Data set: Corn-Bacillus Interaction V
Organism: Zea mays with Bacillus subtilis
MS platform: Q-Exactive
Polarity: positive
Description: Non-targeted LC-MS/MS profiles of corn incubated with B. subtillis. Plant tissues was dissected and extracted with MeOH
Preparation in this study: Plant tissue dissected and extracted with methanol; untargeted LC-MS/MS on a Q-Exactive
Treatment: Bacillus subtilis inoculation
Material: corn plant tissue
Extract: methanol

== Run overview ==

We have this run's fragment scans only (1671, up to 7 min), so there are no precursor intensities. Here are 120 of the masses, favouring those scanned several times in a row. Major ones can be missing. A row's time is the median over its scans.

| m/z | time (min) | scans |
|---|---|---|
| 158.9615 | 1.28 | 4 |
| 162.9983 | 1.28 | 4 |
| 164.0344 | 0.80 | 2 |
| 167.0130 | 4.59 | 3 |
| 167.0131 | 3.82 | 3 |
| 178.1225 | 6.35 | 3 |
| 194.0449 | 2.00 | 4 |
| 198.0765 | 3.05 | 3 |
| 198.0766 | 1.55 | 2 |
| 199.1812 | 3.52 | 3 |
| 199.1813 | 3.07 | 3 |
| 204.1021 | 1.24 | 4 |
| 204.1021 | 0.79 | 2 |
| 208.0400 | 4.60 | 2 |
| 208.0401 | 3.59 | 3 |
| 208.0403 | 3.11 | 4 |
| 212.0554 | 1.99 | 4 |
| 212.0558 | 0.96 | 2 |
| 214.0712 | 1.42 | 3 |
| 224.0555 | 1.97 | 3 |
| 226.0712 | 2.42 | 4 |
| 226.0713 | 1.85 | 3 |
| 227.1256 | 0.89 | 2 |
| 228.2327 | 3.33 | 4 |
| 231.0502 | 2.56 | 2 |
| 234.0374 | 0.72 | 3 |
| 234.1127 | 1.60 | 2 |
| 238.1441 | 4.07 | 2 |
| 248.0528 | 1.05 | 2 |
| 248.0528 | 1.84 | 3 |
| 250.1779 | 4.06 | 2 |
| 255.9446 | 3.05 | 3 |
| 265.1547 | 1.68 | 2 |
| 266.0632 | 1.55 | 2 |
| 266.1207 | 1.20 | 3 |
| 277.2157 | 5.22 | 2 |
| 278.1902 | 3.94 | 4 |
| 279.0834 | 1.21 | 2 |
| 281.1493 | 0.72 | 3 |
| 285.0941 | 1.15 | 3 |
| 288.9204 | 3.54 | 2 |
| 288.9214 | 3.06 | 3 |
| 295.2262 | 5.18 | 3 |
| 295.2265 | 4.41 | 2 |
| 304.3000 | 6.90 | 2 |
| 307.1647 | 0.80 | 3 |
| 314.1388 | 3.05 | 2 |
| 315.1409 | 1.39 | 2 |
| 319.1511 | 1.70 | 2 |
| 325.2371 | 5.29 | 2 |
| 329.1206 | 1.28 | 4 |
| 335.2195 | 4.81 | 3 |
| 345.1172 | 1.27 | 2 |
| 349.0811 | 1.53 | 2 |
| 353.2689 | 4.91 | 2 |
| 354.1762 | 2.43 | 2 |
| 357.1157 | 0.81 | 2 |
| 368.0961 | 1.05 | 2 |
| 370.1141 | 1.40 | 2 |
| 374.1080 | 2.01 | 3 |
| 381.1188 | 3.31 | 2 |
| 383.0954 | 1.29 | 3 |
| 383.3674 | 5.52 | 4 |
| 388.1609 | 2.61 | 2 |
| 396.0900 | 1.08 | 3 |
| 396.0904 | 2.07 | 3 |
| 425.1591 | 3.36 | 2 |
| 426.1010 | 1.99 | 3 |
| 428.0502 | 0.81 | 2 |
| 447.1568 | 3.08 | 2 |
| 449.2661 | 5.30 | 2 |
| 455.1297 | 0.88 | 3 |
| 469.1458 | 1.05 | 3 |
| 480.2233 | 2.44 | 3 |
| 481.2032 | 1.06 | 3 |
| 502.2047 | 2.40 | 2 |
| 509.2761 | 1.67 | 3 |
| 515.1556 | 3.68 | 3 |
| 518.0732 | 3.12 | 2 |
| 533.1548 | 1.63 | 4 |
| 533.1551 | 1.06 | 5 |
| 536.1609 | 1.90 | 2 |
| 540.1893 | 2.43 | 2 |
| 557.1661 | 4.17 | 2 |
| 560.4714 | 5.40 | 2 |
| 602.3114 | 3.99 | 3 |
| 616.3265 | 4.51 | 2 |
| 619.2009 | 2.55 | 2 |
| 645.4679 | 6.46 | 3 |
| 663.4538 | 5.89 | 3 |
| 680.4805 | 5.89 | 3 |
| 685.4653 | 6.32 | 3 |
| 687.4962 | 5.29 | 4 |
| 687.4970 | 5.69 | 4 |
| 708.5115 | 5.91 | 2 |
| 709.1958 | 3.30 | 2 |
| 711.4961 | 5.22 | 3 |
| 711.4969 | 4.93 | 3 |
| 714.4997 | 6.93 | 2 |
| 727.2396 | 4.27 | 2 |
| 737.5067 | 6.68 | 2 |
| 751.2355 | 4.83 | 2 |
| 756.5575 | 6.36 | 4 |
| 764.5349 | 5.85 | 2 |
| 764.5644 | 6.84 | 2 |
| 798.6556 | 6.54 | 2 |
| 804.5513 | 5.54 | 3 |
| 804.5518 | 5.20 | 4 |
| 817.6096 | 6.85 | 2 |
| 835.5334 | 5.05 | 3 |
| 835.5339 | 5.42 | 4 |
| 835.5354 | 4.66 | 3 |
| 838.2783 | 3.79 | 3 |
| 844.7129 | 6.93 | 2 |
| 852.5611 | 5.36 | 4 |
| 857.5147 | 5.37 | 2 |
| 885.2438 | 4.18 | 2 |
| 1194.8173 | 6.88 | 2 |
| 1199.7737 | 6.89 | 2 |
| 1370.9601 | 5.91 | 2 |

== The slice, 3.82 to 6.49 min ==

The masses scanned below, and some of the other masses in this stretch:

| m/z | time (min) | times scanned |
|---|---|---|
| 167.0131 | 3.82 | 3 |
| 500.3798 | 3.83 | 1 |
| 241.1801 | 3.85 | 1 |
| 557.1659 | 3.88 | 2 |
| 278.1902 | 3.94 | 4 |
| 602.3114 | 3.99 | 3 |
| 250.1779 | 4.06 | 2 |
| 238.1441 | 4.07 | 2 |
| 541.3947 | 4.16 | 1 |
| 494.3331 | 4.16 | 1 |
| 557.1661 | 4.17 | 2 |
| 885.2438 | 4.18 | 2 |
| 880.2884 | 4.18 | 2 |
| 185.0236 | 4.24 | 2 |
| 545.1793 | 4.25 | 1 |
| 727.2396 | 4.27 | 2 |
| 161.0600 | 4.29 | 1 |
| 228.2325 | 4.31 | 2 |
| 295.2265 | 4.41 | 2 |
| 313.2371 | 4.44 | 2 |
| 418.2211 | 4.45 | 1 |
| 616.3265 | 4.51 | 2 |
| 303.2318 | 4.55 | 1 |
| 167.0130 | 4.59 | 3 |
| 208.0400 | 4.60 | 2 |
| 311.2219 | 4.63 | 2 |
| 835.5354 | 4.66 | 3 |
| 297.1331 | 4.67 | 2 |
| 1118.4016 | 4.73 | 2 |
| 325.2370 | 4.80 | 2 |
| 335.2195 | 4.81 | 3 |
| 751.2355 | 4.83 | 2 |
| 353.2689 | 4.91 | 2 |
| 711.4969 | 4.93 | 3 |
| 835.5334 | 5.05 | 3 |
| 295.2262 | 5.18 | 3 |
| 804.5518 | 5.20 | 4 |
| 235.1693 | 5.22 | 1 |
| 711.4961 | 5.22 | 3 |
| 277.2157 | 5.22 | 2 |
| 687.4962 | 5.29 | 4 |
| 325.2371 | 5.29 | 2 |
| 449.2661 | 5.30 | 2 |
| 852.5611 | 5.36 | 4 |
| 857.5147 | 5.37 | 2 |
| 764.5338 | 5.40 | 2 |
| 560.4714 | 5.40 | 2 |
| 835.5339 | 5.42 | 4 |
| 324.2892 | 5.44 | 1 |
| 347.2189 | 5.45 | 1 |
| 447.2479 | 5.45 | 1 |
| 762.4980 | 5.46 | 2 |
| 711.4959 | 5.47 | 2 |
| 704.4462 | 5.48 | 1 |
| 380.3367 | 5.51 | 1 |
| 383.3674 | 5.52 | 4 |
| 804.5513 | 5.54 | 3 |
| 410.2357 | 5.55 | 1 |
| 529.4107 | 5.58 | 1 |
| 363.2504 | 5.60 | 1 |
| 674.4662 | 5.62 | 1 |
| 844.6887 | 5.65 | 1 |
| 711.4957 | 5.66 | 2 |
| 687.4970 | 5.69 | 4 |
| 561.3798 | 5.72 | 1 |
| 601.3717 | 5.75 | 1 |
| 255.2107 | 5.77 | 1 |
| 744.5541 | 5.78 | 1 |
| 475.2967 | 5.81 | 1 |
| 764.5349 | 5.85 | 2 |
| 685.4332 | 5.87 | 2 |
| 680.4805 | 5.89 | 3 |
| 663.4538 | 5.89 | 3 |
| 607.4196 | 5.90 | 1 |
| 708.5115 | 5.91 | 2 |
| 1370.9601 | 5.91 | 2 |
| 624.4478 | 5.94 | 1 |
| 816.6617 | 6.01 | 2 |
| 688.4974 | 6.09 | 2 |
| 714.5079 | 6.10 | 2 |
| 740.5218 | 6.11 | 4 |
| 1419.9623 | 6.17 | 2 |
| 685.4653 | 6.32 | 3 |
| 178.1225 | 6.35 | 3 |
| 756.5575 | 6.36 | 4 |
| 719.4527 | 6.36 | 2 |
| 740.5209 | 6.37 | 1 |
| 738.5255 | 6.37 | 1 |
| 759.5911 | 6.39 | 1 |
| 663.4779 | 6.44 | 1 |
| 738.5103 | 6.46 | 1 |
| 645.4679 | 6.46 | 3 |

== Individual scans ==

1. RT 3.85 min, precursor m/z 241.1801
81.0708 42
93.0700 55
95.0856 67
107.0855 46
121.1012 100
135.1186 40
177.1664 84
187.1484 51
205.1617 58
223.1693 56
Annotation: Likely formula C14H24O3 ([M+H]+, ion C14H25O3+). This scan alone may not settle the call.
Peak formulas, by exact mass:
81.0708: C6H9+
93.0700: C7H9+
95.0856: C7H11+
107.0855: C8H11+
121.1012: C9H13+
187.1484: C14H19+ (loss of 3 H2O)
223.1693: C14H23O2+ (loss of H2O)

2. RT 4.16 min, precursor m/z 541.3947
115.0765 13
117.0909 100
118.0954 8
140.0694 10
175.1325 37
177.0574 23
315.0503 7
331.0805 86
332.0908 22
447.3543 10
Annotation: Likely PPG (9), CC(O)COC(C)COC(C)COC(C)COC(C)COC(C)COC(C)COC(C)COC(C)CO or a close isomer (C27H56O10, [M+H]+).

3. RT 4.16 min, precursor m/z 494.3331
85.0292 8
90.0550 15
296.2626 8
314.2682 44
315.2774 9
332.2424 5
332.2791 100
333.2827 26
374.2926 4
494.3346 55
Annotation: Likely formula C24H47NO9 ([M+H]+, ion C24H48NO9+).
Peak formulas, by exact mass:
85.0292: C4H5O2+
90.0550: C3H8NO2+
314.2682: C18H36NO3+
332.2424: C17H34NO5+
332.2791: C18H38NO4+
494.3346: precursor

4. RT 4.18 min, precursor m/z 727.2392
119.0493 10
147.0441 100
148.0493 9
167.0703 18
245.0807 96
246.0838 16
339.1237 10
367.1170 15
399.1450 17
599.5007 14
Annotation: Likely formula C40H38O13 ([M+H]+, ion C40H39O13+).
Peak formulas, by exact mass:
119.0493: C8H7O+
147.0441: C9H7O2+
167.0703: C9H11O3+
245.0807: C14H13O4+
339.1237: C20H19O5+
367.1170: C21H19O6+
399.1450: C22H23O7+
Candidates for C40H38O13 [M+H]+, with the chance of each:
COc1cc(C2OC(c3cc(OC)c(O)c(OC)c3)C(COC(=O)C=Cc3ccc(O)cc3)C2COC(=O)C=Cc2ccc(O)cc2)cc(C=O)c1O (0.10)
none of these (0.90)

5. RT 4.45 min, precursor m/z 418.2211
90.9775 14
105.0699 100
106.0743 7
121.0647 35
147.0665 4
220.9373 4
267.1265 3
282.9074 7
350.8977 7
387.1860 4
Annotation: By mass alone: 121.0647 C8H9O+, 105.0699 C8H9+. Formula: undetermined. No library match.

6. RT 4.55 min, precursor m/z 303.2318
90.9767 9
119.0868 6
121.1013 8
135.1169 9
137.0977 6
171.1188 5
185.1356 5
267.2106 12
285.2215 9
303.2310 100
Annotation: The ion is C20H31O2+.
Peak formulas, by exact mass:
121.1013: C9H13+
135.1169: C10H15+
267.2106: C20H27+ (loss of 2 H2O)
285.2215: C20H29O+ (loss of H2O)
303.2310: precursor

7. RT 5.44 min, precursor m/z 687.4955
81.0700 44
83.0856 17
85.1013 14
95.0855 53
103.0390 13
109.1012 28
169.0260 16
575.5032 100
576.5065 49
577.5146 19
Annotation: Likely formula C38H71O8P ([M+H]+, ion C38H72O8P+).
Peak formulas, by exact mass:
81.0700: C6H9+
83.0856: C6H11+
85.1013: C6H13+
95.0855: C7H11+
103.0390: C4H7O3+
109.1012: C8H13+
169.0260: C4H10O5P+
575.5032: C37H67O4+
Candidates for C38H71O8P [M+H]+, with the chance of each:
CCCCCC=CCC=CCCCCCCCC(=O)OC(COC(=O)CCCCCCCCCCCCCCC)COP(=O)(O)OC (0.21)
CCCCCCCC=CCCCCCCCC(=O)OCC(COP(=O)(O)OC)OC(=O)CCCCCCCC=CCCCCCCC (0.05)
none of these (0.74)

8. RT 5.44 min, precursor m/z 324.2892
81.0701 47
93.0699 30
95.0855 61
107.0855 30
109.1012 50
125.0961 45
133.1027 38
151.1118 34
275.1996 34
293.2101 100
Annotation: The ion is C20H38NO2+.
Peak formulas, by exact mass:
81.0701: C6H9+
93.0699: C7H9+
95.0855: C7H11+
107.0855: C8H11+
109.1012: C8H13+
125.0961: C8H13O+
151.1118: C10H15O+

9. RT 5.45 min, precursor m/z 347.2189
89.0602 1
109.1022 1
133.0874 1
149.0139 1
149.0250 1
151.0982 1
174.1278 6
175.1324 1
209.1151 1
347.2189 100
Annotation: Ion formula probably C19H32NaO4+. This scan alone may not settle the call.

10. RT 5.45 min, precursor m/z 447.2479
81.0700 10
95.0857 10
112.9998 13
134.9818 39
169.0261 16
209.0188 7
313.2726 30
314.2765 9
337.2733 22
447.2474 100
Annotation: Tentatively CCCCCCCCCCCCCCCC(=O)OCC(O)COP(=O)(O)OC or a related isomer (C20H41O7P, [M+Na]+).
Peak formulas, by exact mass:
81.0700: C6H9+
95.0857: C7H11+
134.9818: CH5NaO4P+
209.0188: C4H11NaO6P+
313.2726: C19H37O3+
447.2474: precursor
Candidates for C20H41O7P [M+Na]+, with the chance of each:
CCCCCCCCCCCCCCCC(=O)OCC(O)COP(=O)(O)OC (0.41)
CCCCCCCCCCCCCCCC(=O)OC(CO)COP(=O)(O)OC (in silico) (0.03)
none of these (0.56)

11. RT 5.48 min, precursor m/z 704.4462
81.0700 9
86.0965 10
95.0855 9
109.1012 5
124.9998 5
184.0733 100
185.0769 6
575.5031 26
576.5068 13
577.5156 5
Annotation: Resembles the [M+H]+ spectrum of PC 28:3;O3 (m/z 720.4446); the precursor differs by -O. So [M+H]+ of C36H66NO10P. The scaffold is a hypothesis.
Peak formulas, by exact mass:
81.0700: C6H9+
86.0965: C5H12N+
95.0855: C7H11+
109.1012: C8H13+
124.9998: C2H6O4P+
184.0733: C5H15NO4P+

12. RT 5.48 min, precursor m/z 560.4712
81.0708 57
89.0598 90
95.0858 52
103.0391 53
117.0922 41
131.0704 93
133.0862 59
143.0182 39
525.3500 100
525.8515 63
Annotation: Ion formula probably C32H66NO4S+. This scan alone may not settle the call.
Peak formulas, by exact mass:
81.0708: C6H9+
95.0858: C7H11+
103.0391: C4H7O3+
131.0704: C6H11O3+

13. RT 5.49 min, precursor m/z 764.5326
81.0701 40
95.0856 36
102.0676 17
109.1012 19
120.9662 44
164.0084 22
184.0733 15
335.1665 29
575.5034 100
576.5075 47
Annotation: By mass alone: 109.1012 C8H13+, 95.0856 C7H11+, 81.0701 C6H9+. Formula: undetermined. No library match.

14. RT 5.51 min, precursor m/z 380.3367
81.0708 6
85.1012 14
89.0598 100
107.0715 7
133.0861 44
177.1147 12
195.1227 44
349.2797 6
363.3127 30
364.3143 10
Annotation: Likely 3,6,9,12-Tetraoxatetracosan-1-ol, CCCCCCCCCCCCOCCOCCOCCOCCO or a close isomer (C20H42O5, [M+NH4]+). Class: Organooxygen compounds.
Peak formulas, by exact mass:
81.0708: C6H9+
85.1012: C6H13+
195.1227: C8H19O5+

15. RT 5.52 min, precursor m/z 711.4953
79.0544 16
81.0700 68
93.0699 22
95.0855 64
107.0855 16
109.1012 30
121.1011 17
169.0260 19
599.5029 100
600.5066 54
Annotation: Tentatively CCCCCC=CCC=CCCCCCCCC(=O)OCC(COP(=O)(O)OC)OC(=O)CCCCCCCC=CCC=CCCCCC or a related isomer (C40H71O8P, [M+H]+).
Peak formulas, by exact mass:
79.0544: C6H7+
81.0700: C6H9+
93.0699: C7H9+
95.0855: C7H11+
107.0855: C8H11+
109.1012: C8H13+
121.1011: C9H13+
169.0260: C4H10O5P+
599.5029: C39H67O4+

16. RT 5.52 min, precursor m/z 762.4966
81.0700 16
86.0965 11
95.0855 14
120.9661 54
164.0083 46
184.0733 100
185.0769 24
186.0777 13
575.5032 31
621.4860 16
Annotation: By mass alone: 95.0855 C7H11+, 86.0965 C5H12N+, 81.0700 C6H9+. Formula: undetermined. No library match.

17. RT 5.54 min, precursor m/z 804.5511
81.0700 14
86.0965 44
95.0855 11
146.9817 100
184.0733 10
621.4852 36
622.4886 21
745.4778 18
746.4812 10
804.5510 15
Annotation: Tentatively the lipid PC 36:4 (C44H80NO8P, [M+Na]+).
Peak formulas, by exact mass:
81.0700: C6H9+
86.0965: C5H12N+
95.0855: C7H11+
146.9817: C2H5NaO4P+
745.4778: C41H71NaO8P+ (loss of C3H9N)
804.5510: precursor

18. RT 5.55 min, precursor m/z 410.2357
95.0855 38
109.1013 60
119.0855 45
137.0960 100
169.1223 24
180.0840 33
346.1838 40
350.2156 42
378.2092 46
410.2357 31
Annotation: Ion formula probably C22H36NO4S+.
Peak formulas, by exact mass:
95.0855: C7H11+
109.1013: C8H13+
119.0855: C9H11+
137.0960: C9H13O+
169.1223: C10H17O2+
180.0840: C10H14NS+
346.1838: C20H28NO2S+
350.2156: C20H32NO2S+ (loss of C2H4O2)
378.2092: C21H32NO3S+ (loss of CH4O)
410.2357: precursor

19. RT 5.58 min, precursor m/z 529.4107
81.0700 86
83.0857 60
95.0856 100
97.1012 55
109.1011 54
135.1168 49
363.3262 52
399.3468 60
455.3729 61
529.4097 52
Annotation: Ion formula probably C30H57O7+.
Peak formulas, by exact mass:
81.0700: C6H9+
83.0857: C6H11+
95.0856: C7H11+
97.1012: C7H13+
109.1011: C8H13+
135.1168: C10H15+
363.3262: C24H43O2+
399.3468: C24H47O4+
455.3729: C27H51O5+ (loss of C3H6O2)
529.4097: precursor

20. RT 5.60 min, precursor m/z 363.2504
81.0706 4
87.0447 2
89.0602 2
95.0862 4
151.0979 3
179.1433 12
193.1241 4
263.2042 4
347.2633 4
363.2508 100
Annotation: Ion formula probably C20H36NaO4+.
Peak formulas, by exact mass:
81.0706: C6H9+
87.0447: C4H7O2+
95.0862: C7H11+
179.1433: C12H19O+
363.2508: precursor

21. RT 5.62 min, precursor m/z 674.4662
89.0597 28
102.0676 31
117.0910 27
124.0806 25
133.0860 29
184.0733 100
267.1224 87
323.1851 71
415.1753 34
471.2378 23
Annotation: By mass alone: 133.0860 C6H13O3+, 117.0910 C6H13O2+, 89.0597 C4H9O2+. Often a marker: 133.0860 (polyethylene glycol unit), 89.0597 (polyethylene glycol unit); isomers are possible. Formula: undetermined. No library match.

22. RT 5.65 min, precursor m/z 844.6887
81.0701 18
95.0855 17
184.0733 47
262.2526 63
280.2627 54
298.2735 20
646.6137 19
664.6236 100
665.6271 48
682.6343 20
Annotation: Precursor loses C6H10O5 to 682.6343, C6H12O6 to 664.6236. By mass alone: 95.0855 C7H11+, 81.0701 C6H9+. Formula: undetermined. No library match. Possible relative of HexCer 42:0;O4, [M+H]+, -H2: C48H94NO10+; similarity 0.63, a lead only.

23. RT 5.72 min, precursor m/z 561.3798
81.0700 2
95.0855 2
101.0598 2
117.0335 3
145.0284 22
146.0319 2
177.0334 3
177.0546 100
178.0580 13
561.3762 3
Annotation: Likely COc1cc(C=CC(=O)OCC2COC(=O)CCCCCCCCCCCCCCCCCCCO2)ccc1O (C33H52O7, [M+H]+).
Peak formulas, by exact mass:
145.0284: C9H5O2+
177.0546: C10H9O3+ feruloyl acylium
561.3762: precursor
Candidates for C33H52O7 [M+H]+, with the chance of each:
COc1cc(C=CC(=O)OCC2COC(=O)CCCCCCCCCCCCCCCCCCCO2)ccc1O (0.72)
none of these (0.28)

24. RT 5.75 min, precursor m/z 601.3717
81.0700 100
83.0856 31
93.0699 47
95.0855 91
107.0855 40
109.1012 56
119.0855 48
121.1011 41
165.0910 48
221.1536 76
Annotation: Likely formula C33H54O8 ([M+Na]+, ion C33H54NaO8+). Another ion of the same compound would help confirm this.
Peak formulas, by exact mass:
81.0700: C6H9+
83.0856: C6H11+
93.0699: C7H9+
95.0855: C7H11+
107.0855: C8H11+
109.1012: C8H13+
119.0855: C9H11+
121.1011: C9H13+
165.0910: C10H13O2+
221.1536: C14H21O2+

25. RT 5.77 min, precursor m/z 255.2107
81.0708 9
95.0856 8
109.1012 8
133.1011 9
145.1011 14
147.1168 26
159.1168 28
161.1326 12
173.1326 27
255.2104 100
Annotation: The ion is C19H27+.
Peak formulas, by exact mass:
81.0708: C6H9+
95.0856: C7H11+
109.1012: C8H13+
133.1011: C10H13+
145.1011: C11H13+
147.1168: C11H15+
159.1168: C12H15+ (loss of C7H12)
161.1326: C12H17+ (loss of C7H10)
173.1326: C13H17+ (loss of C6H10)
255.2104: precursor
Candidates for C19H30O2 [M+H-2H2O]+, with the chance of each:
CC12C=CCC1C1C(O)CC3CC(O)CCC3(C)C1CC2 (0.10)
none of these (0.90)

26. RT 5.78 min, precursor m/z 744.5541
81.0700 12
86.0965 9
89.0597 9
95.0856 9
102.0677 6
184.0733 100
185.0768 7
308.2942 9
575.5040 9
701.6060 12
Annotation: The ion is C41H79NO8P+.
Peak formulas, by exact mass:
81.0700: C6H9+
86.0965: C5H12N+
95.0856: C7H11+
184.0733: C5H15NO4P+
308.2942: C20H38NO+
575.5040: C37H67O4+

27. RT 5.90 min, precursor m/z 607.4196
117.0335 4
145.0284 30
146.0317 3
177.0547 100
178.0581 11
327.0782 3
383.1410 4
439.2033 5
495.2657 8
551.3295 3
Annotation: Likely formula C35H58O8 ([M+H]+, ion C35H59O8+). Class: Cinnamic acids and derivatives.
Peak formulas, by exact mass:
145.0284: C9H5O2+
177.0547: C10H9O3+
Candidates for C35H58O8 [M+H]+, with the chance of each:
COc1cc(C=CC(=O)OCCCCCCCCCCCCCCCCCCCCCC(=O)OCC(O)CO)ccc1O (in silico) (0.19)
none of these (0.81)

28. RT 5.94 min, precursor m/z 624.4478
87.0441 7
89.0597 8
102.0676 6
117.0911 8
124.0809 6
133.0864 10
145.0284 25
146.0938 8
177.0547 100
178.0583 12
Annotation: Comes out with scan 27, and together they fit one molecule, C35H58O8, as [M+H]+ there and [M+NH4]+ here. The ion is then C35H62NO8+.
Peak formulas, by exact mass:
87.0441: C4H7O2+
117.0911: C6H13O2+
145.0284: C9H5O2+
177.0547: C10H9O3+
Candidates for C35H58O8 [M+NH4]+, with the chance of each:
COc1cc(C=CC(=O)OCCCCCCCCCCCCCCCCCCCCCC(=O)OCC(O)CO)ccc1O (in silico) (0.16)
none of these (0.84)

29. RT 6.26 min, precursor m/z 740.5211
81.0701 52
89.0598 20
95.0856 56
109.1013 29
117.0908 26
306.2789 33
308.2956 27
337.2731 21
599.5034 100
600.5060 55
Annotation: [M+H]+ of PE 36:4, C41H74NO8P (rule-based lipid annotation).
Peak formulas, by exact mass:
81.0701: C6H9+
95.0856: C7H11+
109.1013: C8H13+
117.0908: C6H13O2+
306.2789: C20H36NO+
308.2956: C20H38NO+
337.2731: C21H37O3+
599.5034: C39H67O4+

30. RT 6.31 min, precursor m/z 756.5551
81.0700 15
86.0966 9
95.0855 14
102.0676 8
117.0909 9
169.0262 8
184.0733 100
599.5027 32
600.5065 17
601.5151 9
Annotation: Lipid: PC 34:3 (C42H78NO8P, [M+H]+).
Peak formulas, by exact mass:
81.0700: C6H9+
86.0966: C5H12N+
95.0855: C7H11+
117.0909: C6H13O2+
169.0262: C4H10O5P+
184.0733: C5H15NO4P+
599.5027: C39H67O4+

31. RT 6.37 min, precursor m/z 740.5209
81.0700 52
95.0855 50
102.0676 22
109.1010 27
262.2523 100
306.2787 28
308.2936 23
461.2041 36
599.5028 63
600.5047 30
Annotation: [M+H]+ of PE 36:4, C41H74NO8P (rule-based lipid annotation).
Peak formulas, by exact mass:
81.0700: C6H9+
95.0855: C7H11+
109.1010: C8H13+
262.2523: C18H32N+
306.2787: C20H36NO+
308.2936: C20H38NO+
599.5028: C39H67O4+

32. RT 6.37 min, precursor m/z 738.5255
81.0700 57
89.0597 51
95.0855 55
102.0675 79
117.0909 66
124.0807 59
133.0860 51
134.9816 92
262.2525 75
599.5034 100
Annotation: By mass alone: 133.0860 C6H13O3+, 117.0909 C6H13O2+, 95.0855 C7H11+, 89.0597 C4H9O2+, 81.0700 C6H9+. Often a marker: 133.0860 (polyethylene glycol unit), 89.0597 (polyethylene glycol unit); isomers are possible. Formula: undetermined. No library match.

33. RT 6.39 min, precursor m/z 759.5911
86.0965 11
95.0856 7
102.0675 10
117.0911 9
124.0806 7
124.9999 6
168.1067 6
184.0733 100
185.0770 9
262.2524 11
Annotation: By mass alone: 117.0911 C6H13O2+, 95.0856 C7H11+, 86.0965 C5H12N+. Formula: undetermined. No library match.

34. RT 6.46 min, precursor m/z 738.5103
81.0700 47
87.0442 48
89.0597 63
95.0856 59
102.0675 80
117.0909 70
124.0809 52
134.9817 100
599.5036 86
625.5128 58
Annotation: By mass alone: 117.0909 C6H13O2+, 95.0856 C7H11+, 89.0597 C4H9O2+, 87.0442 C4H7O2+, 81.0700 C6H9+. Often a marker: 89.0597 (polyethylene glycol unit); isomers are possible. Formula: undetermined. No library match.

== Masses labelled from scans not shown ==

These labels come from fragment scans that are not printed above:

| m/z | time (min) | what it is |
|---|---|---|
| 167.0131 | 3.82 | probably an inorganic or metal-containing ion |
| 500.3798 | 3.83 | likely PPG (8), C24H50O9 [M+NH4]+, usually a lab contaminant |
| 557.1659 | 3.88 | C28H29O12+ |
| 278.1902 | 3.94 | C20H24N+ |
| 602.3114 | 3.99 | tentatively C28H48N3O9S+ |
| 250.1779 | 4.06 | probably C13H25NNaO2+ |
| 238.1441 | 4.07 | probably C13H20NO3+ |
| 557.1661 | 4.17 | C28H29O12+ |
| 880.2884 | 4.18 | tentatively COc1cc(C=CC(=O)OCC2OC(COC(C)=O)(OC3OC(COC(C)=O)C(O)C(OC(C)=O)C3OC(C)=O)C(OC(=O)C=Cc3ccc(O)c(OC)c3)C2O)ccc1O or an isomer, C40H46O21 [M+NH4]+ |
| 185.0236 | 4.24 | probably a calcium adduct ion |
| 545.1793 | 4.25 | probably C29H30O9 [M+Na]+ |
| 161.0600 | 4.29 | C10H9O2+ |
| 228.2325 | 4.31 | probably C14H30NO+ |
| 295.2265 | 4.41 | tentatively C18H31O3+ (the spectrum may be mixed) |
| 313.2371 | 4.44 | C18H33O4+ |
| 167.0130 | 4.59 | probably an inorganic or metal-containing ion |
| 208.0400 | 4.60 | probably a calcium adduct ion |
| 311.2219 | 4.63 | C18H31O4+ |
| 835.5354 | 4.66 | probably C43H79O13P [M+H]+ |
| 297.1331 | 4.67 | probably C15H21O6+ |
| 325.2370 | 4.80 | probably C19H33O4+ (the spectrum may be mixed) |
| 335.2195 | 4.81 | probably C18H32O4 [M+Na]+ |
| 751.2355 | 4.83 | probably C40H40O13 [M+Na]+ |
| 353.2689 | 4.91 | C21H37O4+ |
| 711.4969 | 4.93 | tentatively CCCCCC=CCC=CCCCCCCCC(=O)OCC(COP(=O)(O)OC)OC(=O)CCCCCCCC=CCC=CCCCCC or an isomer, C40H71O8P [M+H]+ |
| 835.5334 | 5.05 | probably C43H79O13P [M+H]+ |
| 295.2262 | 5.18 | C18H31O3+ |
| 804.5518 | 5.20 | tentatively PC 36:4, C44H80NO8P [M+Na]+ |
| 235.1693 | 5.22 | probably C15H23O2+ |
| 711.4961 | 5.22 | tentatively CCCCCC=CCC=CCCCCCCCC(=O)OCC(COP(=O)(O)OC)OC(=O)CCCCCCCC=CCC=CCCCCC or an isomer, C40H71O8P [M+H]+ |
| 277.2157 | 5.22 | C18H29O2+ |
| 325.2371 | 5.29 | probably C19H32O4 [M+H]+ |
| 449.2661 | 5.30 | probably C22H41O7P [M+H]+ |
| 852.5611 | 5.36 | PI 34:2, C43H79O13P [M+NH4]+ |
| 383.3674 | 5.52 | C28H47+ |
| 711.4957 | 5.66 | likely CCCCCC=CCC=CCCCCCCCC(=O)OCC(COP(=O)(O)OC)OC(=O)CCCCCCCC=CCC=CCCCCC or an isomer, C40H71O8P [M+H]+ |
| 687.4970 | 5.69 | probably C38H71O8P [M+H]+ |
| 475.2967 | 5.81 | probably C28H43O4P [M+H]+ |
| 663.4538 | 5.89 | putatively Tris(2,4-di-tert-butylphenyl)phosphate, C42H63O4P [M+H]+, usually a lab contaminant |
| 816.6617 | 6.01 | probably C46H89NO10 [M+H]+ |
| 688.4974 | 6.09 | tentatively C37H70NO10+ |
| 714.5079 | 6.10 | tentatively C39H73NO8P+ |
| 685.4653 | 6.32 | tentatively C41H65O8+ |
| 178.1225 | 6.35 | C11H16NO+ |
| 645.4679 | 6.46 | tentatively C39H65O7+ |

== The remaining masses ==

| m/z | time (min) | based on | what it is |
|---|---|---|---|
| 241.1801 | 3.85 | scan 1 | probably C14H24O3 [M+H]+ |
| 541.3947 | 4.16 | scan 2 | likely PPG (9) or an isomer, C27H56O10 [M+H]+, usually a lab contaminant |
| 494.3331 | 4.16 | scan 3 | probably C24H47NO9 [M+H]+ |
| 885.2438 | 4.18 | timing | probably [M+Na]+ of the molecule that gives 880.2884 (C40H46O21) |
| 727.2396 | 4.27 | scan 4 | probably C40H38O13 [M+H]+ |
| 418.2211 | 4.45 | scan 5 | not assigned |
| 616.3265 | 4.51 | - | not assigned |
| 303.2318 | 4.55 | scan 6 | C20H31O2+ |
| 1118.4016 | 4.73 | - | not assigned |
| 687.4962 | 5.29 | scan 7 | probably C38H71O8P [M+H]+ |
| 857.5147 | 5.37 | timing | probably [M+Na]+ of the molecule that gives 852.5611 (PI 34:2) |
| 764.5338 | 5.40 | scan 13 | not assigned |
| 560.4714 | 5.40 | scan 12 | tentatively C32H66NO4S+ |
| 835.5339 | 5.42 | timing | probably [M+H]+ of the molecule that gives 852.5611 (PI 34:2) |
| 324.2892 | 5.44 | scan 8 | C20H38NO2+ |
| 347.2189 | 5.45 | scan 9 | tentatively C19H32NaO4+ |
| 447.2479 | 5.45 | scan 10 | tentatively CCCCCCCCCCCCCCCC(=O)OCC(O)COP(=O)(O)OC or an isomer, C20H41O7P [M+Na]+ |
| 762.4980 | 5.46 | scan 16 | not assigned |
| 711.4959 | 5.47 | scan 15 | tentatively CCCCCC=CCC=CCCCCCCCC(=O)OCC(COP(=O)(O)OC)OC(=O)CCCCCCCC=CCC=CCCCCC or an isomer, C40H71O8P [M+H]+ |
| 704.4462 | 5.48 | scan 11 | probably C36H66NO10P [M+H]+ |
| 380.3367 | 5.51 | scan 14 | likely 3,6,9,12-Tetraoxatetracosan-1-ol or an isomer, C20H42O5 [M+NH4]+, usually a lab contaminant |
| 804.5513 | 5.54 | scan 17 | tentatively PC 36:4, C44H80NO8P [M+Na]+ |
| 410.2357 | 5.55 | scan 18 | tentatively C22H36NO4S+ |
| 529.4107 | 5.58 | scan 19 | tentatively C30H57O7+ |
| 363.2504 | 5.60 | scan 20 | tentatively C20H36NaO4+ |
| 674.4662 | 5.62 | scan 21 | not assigned |
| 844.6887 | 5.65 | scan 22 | not assigned |
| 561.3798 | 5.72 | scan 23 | likely COc1cc(C=CC(=O)OCC2COC(=O)CCCCCCCCCCCCCCCCCCCO2)ccc1O, C33H52O7 [M+H]+ |
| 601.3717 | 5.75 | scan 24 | probably C33H54O8 [M+Na]+ |
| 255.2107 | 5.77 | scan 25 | C19H27+ |
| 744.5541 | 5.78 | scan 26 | C41H79NO8P+ |
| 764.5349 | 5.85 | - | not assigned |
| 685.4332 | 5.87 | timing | probably [M+Na]+ of the molecule that gives 663.4538 (putatively Tris(2,4-di-tert-butylphenyl)phosphate), usually a lab contaminant |
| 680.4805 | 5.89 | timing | probably [M+NH4]+ of the molecule that gives 663.4538 (putatively Tris(2,4-di-tert-butylphenyl)phosphate), usually a lab contaminant |
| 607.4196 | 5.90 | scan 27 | probably C35H58O8 [M+H]+ |
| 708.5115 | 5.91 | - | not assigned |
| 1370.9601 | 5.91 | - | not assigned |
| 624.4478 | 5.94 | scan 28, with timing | probably [M+NH4]+ of the molecule that gives 607.4196 (C35H58O8) |
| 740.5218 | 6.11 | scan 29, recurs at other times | PE 36:4, C41H74NO8P [M+H]+ (perhaps background, or a peak's tail) |
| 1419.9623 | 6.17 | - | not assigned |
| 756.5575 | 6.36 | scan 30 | PC 34:3, C42H78NO8P [M+H]+ |
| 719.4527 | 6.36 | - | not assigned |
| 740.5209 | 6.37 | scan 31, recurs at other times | PE 36:4, C41H74NO8P [M+H]+ (perhaps background, or a peak's tail) |
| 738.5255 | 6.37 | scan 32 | not assigned |
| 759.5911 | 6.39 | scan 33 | not assigned |
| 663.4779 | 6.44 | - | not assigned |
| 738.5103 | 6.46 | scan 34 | not assigned |

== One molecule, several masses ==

- At 4.18 min, 2 masses probably come from one molecule, tentatively COc1cc(C=CC(=O)OCC2OC(COC(C)=O)(OC3OC(COC(C)=O)C(O)C(OC(C)=O)C3OC(C)=O)C(OC(=O)C=Cc3ccc(O)c(OC)c3)C2O)ccc1O or an isomer (C40H46O21): 880.2884 [M+NH4]+ and 885.2438 [M+Na]+.
- At 5.36 min, 3 masses probably come from one molecule, PI 34:2 (C43H79O13P): 852.5611 [M+NH4]+, 835.5339 [M+H]+ and 857.5147 [M+Na]+.
- At 5.89 min, 3 masses probably come from one molecule, putatively Tris(2,4-di-tert-butylphenyl)phosphate (C42H63O4P), usually a lab contaminant: 663.4538 [M+H]+, 685.4332 [M+Na]+ and 680.4805 [M+NH4]+.
- At 5.90 min, 2 masses probably come from one molecule, C35H58O8: 607.4196 [M+H]+ and 624.4478 [M+NH4]+.